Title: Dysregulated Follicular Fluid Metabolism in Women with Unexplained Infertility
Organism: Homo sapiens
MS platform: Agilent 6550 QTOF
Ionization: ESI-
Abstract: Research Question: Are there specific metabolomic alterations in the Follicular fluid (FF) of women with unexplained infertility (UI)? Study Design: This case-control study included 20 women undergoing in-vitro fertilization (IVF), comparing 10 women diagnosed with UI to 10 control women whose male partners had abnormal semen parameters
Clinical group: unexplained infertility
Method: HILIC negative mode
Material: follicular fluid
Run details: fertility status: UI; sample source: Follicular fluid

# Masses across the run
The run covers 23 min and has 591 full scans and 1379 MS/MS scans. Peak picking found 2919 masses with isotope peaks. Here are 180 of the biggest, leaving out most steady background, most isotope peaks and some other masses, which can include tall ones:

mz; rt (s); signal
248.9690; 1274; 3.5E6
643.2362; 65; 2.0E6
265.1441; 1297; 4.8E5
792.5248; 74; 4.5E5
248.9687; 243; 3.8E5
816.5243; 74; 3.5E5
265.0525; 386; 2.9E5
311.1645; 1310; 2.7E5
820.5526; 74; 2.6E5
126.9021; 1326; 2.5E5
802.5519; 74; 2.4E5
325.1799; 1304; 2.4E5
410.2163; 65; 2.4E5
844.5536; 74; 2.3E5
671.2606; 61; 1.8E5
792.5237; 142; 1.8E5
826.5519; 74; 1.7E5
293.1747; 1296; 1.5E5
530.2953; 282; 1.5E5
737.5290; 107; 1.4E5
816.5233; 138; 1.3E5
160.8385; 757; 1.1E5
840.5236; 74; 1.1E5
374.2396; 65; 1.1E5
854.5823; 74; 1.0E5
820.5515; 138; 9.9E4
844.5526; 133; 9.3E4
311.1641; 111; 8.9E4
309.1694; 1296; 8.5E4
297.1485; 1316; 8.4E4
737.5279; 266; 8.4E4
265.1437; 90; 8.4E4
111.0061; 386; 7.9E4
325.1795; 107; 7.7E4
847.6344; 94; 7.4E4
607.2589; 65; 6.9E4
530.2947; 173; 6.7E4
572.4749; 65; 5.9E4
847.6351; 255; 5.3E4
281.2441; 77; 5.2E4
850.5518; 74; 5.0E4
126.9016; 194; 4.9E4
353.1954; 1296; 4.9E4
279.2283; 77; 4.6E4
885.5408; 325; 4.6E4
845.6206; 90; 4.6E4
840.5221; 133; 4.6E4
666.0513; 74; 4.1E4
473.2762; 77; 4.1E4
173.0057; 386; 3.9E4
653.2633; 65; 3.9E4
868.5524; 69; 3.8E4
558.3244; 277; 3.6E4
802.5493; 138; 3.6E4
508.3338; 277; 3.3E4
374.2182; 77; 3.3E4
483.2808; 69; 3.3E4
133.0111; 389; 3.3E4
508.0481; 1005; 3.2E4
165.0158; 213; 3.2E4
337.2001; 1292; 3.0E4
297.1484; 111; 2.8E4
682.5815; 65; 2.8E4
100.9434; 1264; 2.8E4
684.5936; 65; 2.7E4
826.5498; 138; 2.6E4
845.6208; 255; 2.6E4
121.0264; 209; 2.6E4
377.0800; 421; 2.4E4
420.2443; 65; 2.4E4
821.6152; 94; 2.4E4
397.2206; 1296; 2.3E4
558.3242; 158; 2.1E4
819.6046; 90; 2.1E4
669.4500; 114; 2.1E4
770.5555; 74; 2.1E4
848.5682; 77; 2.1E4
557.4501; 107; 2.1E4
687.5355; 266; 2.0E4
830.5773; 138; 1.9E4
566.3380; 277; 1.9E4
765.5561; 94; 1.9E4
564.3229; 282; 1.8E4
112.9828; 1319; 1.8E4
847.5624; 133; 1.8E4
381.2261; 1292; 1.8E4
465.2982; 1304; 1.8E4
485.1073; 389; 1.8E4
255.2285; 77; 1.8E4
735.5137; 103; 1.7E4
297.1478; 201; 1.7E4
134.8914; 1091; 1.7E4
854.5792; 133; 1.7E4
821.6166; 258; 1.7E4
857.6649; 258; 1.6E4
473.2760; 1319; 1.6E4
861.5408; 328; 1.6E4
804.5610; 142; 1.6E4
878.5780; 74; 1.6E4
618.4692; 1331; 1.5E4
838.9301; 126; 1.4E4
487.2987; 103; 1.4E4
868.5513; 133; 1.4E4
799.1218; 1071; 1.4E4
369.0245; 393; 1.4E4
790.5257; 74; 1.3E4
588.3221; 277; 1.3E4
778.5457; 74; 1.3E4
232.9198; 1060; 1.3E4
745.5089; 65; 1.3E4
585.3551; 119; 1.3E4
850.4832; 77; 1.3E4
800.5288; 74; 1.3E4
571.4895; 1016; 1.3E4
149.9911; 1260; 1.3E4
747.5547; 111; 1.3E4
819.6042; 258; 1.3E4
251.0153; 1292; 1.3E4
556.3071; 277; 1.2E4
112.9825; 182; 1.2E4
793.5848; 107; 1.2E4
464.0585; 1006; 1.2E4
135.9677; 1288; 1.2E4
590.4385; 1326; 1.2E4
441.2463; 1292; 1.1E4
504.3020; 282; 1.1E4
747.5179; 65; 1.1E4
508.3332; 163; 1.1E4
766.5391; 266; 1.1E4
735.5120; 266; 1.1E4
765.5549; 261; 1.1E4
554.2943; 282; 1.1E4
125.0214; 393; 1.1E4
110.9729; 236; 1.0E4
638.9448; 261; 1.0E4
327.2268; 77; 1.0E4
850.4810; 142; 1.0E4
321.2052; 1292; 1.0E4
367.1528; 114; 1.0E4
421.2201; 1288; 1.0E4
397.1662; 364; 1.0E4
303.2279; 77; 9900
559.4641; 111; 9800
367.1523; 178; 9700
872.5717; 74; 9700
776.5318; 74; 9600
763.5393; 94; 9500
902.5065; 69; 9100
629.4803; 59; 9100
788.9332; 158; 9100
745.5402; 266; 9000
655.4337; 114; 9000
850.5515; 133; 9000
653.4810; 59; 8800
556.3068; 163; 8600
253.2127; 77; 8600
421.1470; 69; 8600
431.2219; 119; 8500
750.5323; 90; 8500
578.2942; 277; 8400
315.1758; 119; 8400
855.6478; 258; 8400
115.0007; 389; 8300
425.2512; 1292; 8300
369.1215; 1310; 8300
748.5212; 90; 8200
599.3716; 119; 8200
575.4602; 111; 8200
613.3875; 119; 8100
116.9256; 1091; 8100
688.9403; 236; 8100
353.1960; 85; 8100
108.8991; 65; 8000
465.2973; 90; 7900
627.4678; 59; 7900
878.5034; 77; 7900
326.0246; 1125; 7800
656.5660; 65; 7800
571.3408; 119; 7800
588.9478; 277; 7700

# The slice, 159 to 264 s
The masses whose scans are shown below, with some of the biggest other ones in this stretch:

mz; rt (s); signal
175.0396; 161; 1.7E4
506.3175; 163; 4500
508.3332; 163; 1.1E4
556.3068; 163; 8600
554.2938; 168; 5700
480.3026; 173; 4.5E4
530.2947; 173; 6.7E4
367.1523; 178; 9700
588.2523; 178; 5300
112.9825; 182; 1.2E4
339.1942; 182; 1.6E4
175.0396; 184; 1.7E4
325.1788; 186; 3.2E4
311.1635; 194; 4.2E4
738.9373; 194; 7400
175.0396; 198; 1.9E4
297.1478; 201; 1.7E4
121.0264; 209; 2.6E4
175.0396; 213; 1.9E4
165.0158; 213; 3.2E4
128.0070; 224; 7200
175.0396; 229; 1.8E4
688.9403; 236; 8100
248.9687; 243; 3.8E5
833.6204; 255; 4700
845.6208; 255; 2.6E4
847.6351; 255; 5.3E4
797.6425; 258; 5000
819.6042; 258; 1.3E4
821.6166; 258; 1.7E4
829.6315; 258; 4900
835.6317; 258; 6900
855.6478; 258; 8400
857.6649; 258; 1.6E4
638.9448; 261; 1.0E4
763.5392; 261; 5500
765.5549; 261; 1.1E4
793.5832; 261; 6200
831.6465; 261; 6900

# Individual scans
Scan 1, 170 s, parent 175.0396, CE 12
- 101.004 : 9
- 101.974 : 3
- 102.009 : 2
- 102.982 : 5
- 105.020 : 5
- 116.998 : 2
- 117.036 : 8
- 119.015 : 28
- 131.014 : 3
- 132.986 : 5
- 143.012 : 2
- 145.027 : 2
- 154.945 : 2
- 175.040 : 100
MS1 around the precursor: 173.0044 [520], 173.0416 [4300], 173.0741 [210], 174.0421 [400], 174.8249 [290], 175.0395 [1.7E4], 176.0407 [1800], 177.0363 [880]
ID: Reads as calcium adduct ion (CaC5H10N3Na-). (p = 0.59)

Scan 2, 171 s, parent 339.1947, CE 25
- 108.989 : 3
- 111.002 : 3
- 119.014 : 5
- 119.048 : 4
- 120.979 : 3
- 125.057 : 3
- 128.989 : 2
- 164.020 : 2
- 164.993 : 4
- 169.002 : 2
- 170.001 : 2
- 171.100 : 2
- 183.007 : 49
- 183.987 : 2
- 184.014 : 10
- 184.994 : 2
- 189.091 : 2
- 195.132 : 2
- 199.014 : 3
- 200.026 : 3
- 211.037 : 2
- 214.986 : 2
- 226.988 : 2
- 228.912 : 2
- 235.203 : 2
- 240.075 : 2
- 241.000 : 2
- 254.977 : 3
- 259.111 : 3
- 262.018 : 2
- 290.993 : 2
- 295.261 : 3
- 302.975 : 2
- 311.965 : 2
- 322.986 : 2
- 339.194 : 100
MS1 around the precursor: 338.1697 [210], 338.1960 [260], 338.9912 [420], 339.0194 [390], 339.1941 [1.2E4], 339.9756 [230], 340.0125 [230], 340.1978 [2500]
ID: Ion formula probably C22H27O3-. (p = 0.79).
Assigned peaks:
259.111 C19H15O-
339.194 C22H27O3- (precursor)

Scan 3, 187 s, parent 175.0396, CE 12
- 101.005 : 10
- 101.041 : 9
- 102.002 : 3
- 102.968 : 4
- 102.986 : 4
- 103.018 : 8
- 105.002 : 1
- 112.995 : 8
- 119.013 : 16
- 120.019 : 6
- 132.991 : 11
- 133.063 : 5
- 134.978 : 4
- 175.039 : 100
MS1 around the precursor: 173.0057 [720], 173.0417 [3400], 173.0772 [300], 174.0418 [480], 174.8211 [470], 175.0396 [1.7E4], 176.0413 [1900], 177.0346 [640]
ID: Ion formula probably C10H7O3-. A better scan would help confirm this.

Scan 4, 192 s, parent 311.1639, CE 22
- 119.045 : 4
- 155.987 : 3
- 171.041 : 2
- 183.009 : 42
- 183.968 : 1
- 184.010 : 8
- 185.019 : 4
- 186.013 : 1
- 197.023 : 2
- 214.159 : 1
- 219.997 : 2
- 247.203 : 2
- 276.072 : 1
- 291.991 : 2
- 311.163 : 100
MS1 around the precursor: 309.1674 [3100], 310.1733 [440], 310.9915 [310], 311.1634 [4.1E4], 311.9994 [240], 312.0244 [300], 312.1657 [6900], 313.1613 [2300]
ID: Ion formula probably C20H23O3-. A better scan would help confirm this.

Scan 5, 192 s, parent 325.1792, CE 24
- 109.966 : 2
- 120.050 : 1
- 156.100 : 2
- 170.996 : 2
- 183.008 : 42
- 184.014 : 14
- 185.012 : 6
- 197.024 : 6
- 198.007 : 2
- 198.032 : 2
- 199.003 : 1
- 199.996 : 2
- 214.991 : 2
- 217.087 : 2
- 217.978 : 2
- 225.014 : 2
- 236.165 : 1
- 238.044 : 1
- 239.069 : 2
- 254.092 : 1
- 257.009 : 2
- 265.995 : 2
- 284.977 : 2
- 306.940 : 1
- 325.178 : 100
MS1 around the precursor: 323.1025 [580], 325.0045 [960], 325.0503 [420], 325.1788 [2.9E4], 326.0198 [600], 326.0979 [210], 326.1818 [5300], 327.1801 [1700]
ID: Ion formula probably C21H25O3-. A better scan would help confirm this. (p = 0.80)

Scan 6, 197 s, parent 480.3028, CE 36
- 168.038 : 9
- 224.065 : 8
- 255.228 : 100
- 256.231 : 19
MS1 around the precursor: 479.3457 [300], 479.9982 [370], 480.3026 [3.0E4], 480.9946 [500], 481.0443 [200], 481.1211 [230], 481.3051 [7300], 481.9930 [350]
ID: Ion formula probably C23H47NO7P-. Some main peaks are unassigned, so the spectrum may be mixed.

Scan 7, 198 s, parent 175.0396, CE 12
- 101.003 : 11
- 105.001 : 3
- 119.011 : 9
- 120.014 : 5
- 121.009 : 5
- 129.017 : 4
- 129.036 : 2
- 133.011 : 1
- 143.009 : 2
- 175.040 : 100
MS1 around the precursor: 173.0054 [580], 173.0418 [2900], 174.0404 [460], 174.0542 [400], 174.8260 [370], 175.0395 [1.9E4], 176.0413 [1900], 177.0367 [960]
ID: Reads as calcium adduct ion (CaC4H11N2O3-). A better scan would help confirm this. (p = 0.80)

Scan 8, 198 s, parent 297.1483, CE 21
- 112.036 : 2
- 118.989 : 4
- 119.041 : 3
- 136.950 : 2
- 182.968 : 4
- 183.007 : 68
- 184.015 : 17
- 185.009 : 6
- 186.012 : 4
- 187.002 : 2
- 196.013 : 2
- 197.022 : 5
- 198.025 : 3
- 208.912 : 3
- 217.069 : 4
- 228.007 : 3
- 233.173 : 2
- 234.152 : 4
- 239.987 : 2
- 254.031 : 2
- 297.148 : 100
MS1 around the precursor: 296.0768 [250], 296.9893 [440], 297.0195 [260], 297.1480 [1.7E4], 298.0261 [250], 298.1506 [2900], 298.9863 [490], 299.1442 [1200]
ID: Formula candidates: C19H21O3-, score 0.81. If right, neutral C19H22O3, [M-H]-.

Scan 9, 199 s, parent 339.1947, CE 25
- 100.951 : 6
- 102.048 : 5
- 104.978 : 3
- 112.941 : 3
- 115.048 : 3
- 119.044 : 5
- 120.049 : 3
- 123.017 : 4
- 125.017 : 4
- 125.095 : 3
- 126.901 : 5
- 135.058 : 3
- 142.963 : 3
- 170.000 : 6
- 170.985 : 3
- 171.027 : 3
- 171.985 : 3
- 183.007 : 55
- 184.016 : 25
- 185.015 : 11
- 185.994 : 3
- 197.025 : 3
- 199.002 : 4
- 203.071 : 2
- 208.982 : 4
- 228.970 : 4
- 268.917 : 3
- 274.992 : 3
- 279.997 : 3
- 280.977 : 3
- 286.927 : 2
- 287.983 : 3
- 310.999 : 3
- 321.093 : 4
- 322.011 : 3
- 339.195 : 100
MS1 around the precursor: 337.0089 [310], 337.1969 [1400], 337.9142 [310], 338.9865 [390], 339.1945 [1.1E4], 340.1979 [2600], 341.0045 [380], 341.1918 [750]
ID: Ion formula probably C22H27O3-. (p = 0.73).
Assigned peaks:
125.095 C8H13O-
339.195 C22H27O3- (precursor)

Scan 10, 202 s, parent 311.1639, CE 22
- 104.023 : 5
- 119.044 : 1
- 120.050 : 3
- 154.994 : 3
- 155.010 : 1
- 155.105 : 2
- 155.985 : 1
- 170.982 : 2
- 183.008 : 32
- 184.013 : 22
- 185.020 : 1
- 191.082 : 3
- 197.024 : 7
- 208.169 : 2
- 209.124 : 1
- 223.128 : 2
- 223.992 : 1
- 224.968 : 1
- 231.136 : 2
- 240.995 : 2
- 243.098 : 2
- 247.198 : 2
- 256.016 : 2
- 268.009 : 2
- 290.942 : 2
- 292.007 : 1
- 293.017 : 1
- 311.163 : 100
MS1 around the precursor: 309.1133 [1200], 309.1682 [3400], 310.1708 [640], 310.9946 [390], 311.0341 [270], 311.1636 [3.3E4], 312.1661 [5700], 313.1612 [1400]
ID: Ion formula probably C20H23O3-. A better scan would help confirm this. (p = 0.84)

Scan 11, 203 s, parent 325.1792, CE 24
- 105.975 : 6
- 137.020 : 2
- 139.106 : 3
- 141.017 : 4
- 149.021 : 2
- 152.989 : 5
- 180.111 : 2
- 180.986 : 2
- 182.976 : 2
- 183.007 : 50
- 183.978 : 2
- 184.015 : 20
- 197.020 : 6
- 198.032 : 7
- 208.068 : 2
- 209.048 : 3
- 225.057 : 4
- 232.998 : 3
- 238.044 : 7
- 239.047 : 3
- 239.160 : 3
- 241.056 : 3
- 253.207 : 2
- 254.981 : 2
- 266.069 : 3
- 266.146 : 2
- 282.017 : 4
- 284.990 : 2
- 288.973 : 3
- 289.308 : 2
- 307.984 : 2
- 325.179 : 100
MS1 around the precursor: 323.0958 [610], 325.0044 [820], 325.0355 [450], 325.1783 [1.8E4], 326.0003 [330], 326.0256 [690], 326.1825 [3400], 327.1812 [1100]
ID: Formula candidates: C21H25O3-, score 0.17.

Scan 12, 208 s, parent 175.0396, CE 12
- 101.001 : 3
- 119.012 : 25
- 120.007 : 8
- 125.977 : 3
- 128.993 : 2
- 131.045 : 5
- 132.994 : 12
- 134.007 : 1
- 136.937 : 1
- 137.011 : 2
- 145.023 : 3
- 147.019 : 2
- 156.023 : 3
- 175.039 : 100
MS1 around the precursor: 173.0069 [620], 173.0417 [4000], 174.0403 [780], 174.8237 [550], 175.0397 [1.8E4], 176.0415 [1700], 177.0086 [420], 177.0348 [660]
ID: Reads as calcium adduct ion (CaC4H11N2O3-). A better scan would help confirm this. (p = 0.80)

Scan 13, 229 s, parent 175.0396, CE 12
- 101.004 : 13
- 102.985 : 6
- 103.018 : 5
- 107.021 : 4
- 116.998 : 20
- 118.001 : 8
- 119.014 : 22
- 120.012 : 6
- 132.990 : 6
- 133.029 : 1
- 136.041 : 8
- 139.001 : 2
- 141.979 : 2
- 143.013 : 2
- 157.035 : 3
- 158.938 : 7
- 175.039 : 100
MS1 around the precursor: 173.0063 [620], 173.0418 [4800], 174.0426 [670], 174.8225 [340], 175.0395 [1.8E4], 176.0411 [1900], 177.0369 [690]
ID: Ion formula probably C10H7O3-. A better scan would help confirm this.

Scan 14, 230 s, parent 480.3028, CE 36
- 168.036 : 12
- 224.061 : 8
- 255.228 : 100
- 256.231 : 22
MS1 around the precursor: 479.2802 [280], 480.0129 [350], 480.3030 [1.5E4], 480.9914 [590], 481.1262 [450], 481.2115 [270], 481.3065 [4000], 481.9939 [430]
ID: Ion formula probably C23H47NO7P-. Some main peaks are unassigned, so the spectrum may be mixed.

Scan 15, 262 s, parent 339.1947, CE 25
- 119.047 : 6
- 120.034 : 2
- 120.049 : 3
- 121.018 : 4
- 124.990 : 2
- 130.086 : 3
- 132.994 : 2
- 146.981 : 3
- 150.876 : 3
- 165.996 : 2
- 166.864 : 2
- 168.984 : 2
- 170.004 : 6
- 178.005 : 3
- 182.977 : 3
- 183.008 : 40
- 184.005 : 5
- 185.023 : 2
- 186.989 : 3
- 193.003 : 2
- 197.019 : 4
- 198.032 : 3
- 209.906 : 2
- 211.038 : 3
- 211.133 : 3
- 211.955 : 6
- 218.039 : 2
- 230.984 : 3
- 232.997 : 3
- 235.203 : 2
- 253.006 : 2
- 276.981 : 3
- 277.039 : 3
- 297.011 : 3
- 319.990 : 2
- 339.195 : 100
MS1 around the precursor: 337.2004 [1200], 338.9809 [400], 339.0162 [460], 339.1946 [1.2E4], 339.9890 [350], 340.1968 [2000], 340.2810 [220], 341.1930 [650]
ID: Ion formula probably C22H27O3-.

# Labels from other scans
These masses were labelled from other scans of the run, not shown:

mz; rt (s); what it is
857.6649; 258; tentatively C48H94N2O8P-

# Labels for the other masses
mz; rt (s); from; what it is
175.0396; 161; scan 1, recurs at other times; probably a calcium adduct ion (perhaps background, or a peak's tail)
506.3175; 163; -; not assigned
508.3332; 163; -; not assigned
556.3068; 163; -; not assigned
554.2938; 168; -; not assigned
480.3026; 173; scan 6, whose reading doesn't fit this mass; not assigned
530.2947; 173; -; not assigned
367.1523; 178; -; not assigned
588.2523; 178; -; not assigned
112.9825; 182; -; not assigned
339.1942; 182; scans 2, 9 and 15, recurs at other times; tentatively C22H27O3- (perhaps background, or a peak's tail)
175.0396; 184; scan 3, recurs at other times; tentatively C10H7O3- (perhaps background, or a peak's tail)
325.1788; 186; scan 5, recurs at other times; tentatively C21H25O3- (perhaps background, or a peak's tail)
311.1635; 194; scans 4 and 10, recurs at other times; tentatively C20H23O3- (perhaps background, or a peak's tail)
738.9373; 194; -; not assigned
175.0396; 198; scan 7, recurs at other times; probably a calcium adduct ion (perhaps background, or a peak's tail)
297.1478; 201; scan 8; not assigned
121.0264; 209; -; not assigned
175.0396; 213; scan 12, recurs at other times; probably a calcium adduct ion (perhaps background, or a peak's tail)
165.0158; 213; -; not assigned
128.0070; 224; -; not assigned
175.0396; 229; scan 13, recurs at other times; tentatively C10H7O3- (perhaps background, or a peak's tail)
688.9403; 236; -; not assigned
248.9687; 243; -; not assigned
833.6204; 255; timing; probably [M+Cl]- of the molecule that gives 857.6649 (tentatively C46H91N2O6P)
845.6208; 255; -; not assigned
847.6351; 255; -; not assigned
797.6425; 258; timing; probably [M-H]- of the molecule that gives 857.6649 (tentatively C46H91N2O6P)
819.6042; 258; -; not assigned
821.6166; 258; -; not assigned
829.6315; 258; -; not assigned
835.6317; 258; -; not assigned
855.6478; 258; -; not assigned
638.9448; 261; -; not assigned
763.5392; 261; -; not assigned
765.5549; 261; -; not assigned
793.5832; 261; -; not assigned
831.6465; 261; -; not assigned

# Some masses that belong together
- At 258 s, 3 masses probably come from one molecule, C46H91N2O6P: 857.6649 [M+CH3COO]-, 797.6425 [M-H]- and 833.6204 [M+Cl]-.